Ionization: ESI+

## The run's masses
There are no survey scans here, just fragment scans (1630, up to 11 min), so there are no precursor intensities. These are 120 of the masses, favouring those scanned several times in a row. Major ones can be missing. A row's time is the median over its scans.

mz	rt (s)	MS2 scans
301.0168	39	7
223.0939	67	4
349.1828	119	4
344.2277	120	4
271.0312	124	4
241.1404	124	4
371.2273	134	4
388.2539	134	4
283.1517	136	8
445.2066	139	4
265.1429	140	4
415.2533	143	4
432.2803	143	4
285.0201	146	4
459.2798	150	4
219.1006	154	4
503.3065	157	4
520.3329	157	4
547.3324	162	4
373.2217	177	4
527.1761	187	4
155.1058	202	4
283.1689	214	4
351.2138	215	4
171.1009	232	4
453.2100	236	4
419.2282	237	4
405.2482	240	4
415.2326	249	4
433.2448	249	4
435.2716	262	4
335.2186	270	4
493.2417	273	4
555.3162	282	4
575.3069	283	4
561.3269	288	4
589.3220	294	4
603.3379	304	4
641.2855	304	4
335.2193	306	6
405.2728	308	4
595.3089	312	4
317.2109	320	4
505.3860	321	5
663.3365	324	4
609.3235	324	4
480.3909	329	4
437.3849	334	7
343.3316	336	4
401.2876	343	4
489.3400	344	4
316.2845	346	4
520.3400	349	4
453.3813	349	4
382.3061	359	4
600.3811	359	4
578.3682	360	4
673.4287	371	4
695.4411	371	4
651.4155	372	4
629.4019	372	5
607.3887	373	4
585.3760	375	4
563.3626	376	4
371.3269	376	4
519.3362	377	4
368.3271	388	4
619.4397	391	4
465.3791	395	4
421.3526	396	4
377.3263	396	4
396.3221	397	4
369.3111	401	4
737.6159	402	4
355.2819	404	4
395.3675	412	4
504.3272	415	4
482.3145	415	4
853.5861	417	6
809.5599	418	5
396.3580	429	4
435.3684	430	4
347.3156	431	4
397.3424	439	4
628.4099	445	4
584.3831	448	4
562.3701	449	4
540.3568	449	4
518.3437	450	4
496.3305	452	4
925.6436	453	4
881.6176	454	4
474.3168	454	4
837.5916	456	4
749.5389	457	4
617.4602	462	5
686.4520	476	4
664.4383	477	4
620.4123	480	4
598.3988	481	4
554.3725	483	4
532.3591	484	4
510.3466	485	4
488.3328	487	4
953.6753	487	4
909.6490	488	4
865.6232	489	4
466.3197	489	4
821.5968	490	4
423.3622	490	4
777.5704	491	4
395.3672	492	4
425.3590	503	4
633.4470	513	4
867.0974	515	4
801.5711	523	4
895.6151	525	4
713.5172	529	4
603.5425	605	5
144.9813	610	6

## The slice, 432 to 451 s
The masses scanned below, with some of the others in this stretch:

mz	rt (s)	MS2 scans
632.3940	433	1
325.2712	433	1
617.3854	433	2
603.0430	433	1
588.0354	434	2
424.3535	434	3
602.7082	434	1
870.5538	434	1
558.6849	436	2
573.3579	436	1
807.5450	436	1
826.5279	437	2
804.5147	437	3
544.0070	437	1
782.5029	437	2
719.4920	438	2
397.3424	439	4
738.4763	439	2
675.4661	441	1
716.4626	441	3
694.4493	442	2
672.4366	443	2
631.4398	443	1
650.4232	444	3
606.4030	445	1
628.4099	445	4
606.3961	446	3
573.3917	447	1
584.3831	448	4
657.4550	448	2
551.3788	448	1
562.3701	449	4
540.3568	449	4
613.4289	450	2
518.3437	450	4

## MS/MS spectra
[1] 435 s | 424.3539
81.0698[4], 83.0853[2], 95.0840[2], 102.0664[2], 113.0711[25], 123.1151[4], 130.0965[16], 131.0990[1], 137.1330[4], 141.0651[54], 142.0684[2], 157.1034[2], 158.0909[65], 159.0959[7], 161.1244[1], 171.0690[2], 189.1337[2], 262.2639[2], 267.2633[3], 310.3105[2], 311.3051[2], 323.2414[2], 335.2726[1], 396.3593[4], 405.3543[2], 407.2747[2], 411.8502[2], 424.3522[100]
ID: Tentative composition C24H46N3O3+. This scan alone may not settle the call. Confidence 0.77.
Peak formulas, by exact mass:
m/z 81.0698 C6H9+
m/z 113.0711 C5H9N2O+
m/z 130.0965 C5H12N3O+
m/z 137.1330 C10H17+
m/z 141.0651 C6H9N2O2+
m/z 396.3593 C23H46N3O2+ loss of CO
m/z 424.3522 C24H46N3O3+ precursor

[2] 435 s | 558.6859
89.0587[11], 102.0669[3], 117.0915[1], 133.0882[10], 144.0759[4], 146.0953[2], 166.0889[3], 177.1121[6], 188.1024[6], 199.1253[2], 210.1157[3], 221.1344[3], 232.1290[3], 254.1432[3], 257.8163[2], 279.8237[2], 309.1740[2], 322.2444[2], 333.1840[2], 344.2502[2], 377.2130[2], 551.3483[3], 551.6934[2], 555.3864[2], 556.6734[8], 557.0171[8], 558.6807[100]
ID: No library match. No formula scored well. Fragments with one fitting formula: 144.0759 C5H10N3O2+, 117.0915 C6H13O2+.

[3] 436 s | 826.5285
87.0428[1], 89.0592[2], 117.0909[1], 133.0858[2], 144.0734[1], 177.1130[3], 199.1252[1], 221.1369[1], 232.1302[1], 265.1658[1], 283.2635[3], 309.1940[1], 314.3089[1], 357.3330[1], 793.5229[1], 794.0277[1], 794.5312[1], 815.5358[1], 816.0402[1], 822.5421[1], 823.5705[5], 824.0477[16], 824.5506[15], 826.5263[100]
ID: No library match. No formula scored well. Fragments with one fitting formula: 133.0858 C6H13O3+, 89.0592 C4H9O2+.

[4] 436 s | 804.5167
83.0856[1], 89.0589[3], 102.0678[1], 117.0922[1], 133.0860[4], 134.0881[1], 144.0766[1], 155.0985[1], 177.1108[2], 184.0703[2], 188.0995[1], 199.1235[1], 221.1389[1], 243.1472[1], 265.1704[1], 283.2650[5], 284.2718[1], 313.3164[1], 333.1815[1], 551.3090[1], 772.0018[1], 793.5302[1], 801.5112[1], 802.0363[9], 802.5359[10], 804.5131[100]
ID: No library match. No formula scored well. Fragments with one fitting formula: 144.0766 C5H10N3O2+, 133.0860 C6H13O3+, 89.0589 C4H9O2+, 83.0856 C6H11+. Often a marker: 133.0860 (polyethylene glycol unit), 89.0589 (polyethylene glycol unit); isomers are possible.

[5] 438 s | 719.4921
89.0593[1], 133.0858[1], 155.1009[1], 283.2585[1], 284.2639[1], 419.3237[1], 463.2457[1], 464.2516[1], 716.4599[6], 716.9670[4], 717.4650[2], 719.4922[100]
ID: Tentative composition C36H72NaO12+.

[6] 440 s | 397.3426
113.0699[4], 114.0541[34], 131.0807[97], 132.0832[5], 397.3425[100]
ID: C23H45N2O3+; most likely C23H44N2O3 as [M+H]+. No structure assigned. Confidence 0.79.
Possible structures for C23H44N2O3 [M+H]+ (probability):
CCCCCCCCCCCCCCCCCC(=O)NCCN1CCOC1=O (in silico) (16%)
something else (84%)
Peak formulas, by exact mass:
m/z 113.0699 C5H9N2O+
m/z 114.0541 C5H8NO2+
m/z 131.0807 C5H11N2O2+
m/z 397.3425 C23H45N2O3+ precursor

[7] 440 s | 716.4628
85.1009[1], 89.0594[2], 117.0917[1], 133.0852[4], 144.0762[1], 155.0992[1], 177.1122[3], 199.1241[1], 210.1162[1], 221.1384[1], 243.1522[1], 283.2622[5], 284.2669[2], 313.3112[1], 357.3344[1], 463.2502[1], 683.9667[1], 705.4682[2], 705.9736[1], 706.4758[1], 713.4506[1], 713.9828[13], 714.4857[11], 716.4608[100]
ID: Tentative composition C34H70NO12S+. This scan alone may not settle the call.

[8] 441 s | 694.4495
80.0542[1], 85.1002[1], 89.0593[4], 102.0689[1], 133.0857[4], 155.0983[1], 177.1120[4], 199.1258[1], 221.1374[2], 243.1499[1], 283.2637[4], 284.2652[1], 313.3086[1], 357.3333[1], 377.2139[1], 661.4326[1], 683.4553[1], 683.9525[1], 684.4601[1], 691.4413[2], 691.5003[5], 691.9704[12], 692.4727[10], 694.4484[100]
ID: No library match. No formula scored well. Fragments with one fitting formula: 133.0857 C6H13O3+, 89.0593 C4H9O2+. Often a marker: 133.0857 (polyethylene glycol unit), 89.0593 (polyethylene glycol unit); isomers are possible.

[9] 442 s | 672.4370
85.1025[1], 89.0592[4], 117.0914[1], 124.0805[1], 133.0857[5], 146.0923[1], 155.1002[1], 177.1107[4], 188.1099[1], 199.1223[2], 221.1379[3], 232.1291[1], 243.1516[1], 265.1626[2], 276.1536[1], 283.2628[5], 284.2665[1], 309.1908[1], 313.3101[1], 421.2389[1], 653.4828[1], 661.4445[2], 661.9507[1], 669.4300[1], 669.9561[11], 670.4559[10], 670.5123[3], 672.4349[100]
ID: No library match. No formula scored well. Fragments with one fitting formula: 146.0923 C5H12N3O2+, 133.0857 C6H13O3+, 117.0914 C6H13O2+, 89.0592 C4H9O2+. Often a marker: 133.0857 (polyethylene glycol unit), 89.0592 (polyethylene glycol unit); isomers are possible.

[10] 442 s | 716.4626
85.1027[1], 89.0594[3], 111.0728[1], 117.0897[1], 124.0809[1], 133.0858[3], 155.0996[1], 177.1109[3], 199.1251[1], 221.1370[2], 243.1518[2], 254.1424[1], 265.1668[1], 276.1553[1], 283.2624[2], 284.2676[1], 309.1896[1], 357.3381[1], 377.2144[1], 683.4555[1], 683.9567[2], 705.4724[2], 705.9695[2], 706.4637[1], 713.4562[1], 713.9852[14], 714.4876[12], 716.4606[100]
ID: Tentative composition C34H70NO12S+. This scan alone may not settle the call.

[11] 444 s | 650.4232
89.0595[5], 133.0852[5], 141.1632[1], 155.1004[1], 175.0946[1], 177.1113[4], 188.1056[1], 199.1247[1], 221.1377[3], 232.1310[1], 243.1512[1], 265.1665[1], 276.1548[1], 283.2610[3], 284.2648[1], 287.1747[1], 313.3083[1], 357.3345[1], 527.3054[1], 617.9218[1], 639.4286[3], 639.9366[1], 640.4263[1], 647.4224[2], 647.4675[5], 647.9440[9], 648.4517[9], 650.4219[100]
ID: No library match. No formula scored well. Fragments with one fitting formula: 141.1632 C10H21+, 89.0595 C4H9O2+. Often a marker: 89.0595 (polyethylene glycol unit); isomers are possible.

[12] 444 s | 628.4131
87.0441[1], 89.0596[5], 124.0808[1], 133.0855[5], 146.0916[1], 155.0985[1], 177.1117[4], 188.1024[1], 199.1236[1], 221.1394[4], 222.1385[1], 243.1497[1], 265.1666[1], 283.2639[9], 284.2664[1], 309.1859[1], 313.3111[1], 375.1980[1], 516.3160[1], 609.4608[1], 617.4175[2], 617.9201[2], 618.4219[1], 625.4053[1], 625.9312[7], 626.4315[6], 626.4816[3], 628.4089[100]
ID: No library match. No formula scored well. Fragments with one fitting formula: 146.0916 C5H12N3O2+, 133.0855 C6H13O3+, 89.0596 C4H9O2+, 87.0441 C4H7O2+. Often a marker: 133.0855 (polyethylene glycol unit), 89.0596 (polyethylene glycol unit); isomers are possible.

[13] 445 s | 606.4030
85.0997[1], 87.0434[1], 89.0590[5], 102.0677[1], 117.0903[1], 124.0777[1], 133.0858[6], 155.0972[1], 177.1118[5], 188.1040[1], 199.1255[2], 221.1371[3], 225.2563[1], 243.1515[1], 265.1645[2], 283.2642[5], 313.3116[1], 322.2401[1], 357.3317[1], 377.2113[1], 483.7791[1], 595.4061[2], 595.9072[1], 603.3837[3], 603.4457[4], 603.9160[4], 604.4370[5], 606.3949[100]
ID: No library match. No formula scored well. Fragments with one fitting formula: 133.0858 C6H13O3+, 89.0590 C4H9O2+, 87.0434 C4H7O2+. Often a marker: 133.0858 (polyethylene glycol unit), 89.0590 (polyethylene glycol unit); isomers are possible.

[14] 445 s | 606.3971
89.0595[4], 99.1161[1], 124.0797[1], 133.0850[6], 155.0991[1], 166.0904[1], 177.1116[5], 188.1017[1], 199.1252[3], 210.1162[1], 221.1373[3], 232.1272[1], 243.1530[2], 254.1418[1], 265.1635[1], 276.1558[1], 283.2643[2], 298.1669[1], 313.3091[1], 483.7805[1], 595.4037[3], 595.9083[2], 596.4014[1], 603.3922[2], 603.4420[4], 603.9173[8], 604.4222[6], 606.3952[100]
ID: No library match. No formula scored well. Fragments with one fitting formula: 99.1161 C7H15+, 89.0595 C4H9O2+. Often a marker: 89.0595 (polyethylene glycol unit); isomers are possible.

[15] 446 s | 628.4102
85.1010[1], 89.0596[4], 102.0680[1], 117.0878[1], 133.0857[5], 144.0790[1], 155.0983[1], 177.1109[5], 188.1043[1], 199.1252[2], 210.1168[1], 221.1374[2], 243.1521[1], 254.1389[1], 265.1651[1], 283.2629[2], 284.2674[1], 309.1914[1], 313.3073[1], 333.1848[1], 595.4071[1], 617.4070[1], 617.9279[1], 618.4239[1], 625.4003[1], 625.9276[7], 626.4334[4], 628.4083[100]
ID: Tentative composition C30H62NO10S+. This scan alone may not settle the call. Confidence 0.71.
Possible structures for C30H58O10S [M+NH4]+ (probability):
CCCCCCCCC=CCCCCCCCCOCCOCCOCCOCCOCCOC(=O)CS(=O)(=O)O (27%)
something else (73%)
Peak formulas, by exact mass:
m/z 85.1010 C6H13+
m/z 89.0596 C4H9O2+
m/z 133.0857 C6H13O3+
m/z 177.1109 C8H17O4+
m/z 221.1374 C10H21O5+
m/z 254.1389 C13H20NO4+
m/z 265.1651 C12H25O6+
m/z 283.2629 C18H35O2+
m/z 309.1914 C14H29O7+
m/z 333.1848 C23H25O2+
m/z 628.4083 C30H62NO10S+ precursor

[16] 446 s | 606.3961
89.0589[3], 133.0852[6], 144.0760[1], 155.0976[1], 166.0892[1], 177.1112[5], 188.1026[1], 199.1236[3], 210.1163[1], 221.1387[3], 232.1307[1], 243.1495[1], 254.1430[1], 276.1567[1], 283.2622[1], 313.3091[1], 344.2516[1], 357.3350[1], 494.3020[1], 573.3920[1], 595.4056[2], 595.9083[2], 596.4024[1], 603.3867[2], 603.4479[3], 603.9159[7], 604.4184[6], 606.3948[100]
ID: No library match. No formula scored well. Fragments with one fitting formula: 144.0760 C5H10N3O2+, 89.0589 C4H9O2+. Often a marker: 89.0589 (polyethylene glycol unit); isomers are possible.

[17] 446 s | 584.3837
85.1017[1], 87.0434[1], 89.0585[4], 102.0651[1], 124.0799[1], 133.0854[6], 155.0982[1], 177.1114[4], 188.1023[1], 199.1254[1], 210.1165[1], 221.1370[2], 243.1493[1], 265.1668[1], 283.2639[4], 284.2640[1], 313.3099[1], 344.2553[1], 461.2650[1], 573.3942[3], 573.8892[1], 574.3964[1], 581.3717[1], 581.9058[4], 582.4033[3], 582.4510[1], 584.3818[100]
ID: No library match. No formula scored well. Fragments with one fitting formula: 87.0434 C4H7O2+, 85.1017 C6H13+.

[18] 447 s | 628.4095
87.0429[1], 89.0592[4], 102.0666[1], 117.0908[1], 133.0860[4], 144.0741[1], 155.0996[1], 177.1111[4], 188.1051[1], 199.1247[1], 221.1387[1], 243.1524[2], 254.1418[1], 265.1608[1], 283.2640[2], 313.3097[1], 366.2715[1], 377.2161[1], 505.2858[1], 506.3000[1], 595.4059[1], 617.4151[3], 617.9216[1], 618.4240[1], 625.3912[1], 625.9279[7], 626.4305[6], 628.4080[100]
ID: Tentative composition C30H62NO10S+. This scan alone may not settle the call.

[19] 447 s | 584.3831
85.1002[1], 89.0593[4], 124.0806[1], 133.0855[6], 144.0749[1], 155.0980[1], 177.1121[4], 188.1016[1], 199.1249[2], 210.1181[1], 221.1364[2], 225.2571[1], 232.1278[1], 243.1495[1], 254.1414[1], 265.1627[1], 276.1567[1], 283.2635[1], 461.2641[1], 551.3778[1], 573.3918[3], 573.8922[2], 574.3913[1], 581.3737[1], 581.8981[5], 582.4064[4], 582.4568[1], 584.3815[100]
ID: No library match. No formula scored well. Fragments with one fitting formula: 133.0855 C6H13O3+, 89.0593 C4H9O2+. Often a marker: 133.0855 (polyethylene glycol unit), 89.0593 (polyethylene glycol unit); isomers are possible.

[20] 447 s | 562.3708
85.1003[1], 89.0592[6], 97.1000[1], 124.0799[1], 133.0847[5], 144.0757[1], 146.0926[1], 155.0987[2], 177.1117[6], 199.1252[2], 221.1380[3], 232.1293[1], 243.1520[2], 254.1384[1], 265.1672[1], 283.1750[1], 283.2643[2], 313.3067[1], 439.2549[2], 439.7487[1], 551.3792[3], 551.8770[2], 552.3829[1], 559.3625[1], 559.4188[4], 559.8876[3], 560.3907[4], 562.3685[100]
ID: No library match. No formula scored well. Fragments with one fitting formula: 89.0592 C4H9O2+, 85.1003 C6H13+. Often a marker: 89.0592 (polyethylene glycol unit); isomers are possible.

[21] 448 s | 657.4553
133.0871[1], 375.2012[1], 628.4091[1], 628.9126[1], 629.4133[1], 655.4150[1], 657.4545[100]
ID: Tentative composition C34H66NaO10+. This scan alone may not settle the call.

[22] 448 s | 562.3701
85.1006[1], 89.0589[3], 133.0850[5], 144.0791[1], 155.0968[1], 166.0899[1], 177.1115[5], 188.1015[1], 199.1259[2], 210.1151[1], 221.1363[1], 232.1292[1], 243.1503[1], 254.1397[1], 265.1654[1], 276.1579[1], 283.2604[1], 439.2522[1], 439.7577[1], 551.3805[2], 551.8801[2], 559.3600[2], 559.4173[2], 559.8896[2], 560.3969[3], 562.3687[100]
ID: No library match. No formula scored well. Fragments with one fitting formula: 89.0589 C4H9O2+, 85.1006 C6H13+. Often a marker: 89.0589 (polyethylene glycol unit); isomers are possible.

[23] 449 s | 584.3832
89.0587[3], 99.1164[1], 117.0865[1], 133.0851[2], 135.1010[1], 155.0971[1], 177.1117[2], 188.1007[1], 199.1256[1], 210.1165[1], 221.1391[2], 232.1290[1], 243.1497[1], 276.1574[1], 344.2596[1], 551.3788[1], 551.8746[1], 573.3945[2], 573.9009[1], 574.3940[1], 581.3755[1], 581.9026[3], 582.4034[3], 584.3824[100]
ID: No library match. No formula scored well. Fragments with one fitting formula: 135.1010 C6H15O3+, 99.1164 C7H15+.

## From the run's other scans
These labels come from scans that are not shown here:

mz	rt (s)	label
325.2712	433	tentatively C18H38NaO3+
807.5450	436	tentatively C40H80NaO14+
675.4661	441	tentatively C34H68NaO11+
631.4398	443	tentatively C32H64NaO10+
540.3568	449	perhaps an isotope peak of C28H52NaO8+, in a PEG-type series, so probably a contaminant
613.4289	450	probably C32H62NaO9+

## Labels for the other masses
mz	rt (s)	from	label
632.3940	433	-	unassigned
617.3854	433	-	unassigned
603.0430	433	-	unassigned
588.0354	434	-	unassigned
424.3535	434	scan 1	tentatively C24H46N3O3+
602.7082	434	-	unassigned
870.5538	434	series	probably an ethoxylated polymer, in a series 44.026 Da apart in neutral mass
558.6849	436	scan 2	unassigned
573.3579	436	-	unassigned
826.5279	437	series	probably an ethoxylated polymer, in a series 44.026 Da apart in neutral mass
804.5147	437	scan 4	unassigned
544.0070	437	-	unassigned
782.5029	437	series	probably an ethoxylated polymer, in a series 44.026 Da apart in neutral mass
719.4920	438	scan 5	tentatively C36H72NaO12+
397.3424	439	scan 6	probably C23H44N2O3 [M+H]+
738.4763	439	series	probably an ethoxylated polymer, in a series 44.026 Da apart in neutral mass
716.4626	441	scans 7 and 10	tentatively C34H70NO12S+, in a PEG-type series, so probably a contaminant
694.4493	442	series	probably an ethoxylated polymer, in a series 44.026 Da apart in neutral mass
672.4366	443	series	probably an ethoxylated polymer, in a series 44.026 Da apart in neutral mass
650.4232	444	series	probably an ethoxylated polymer, in a series 44.026 Da apart in neutral mass
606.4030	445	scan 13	unassigned
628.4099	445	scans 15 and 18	tentatively C30H62NO10S+, in a PEG-type series, so probably a contaminant
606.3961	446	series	probably an ethoxylated polymer, in a series 44.026 Da apart in neutral mass
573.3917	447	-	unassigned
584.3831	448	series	probably an ethoxylated polymer, in a series 44.026 Da apart in neutral mass
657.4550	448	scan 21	tentatively C34H66NaO10+
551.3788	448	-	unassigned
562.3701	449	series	probably an ethoxylated polymer, in a series 44.026 Da apart in neutral mass
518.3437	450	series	probably an ethoxylated polymer, in a series 44.026 Da apart in neutral mass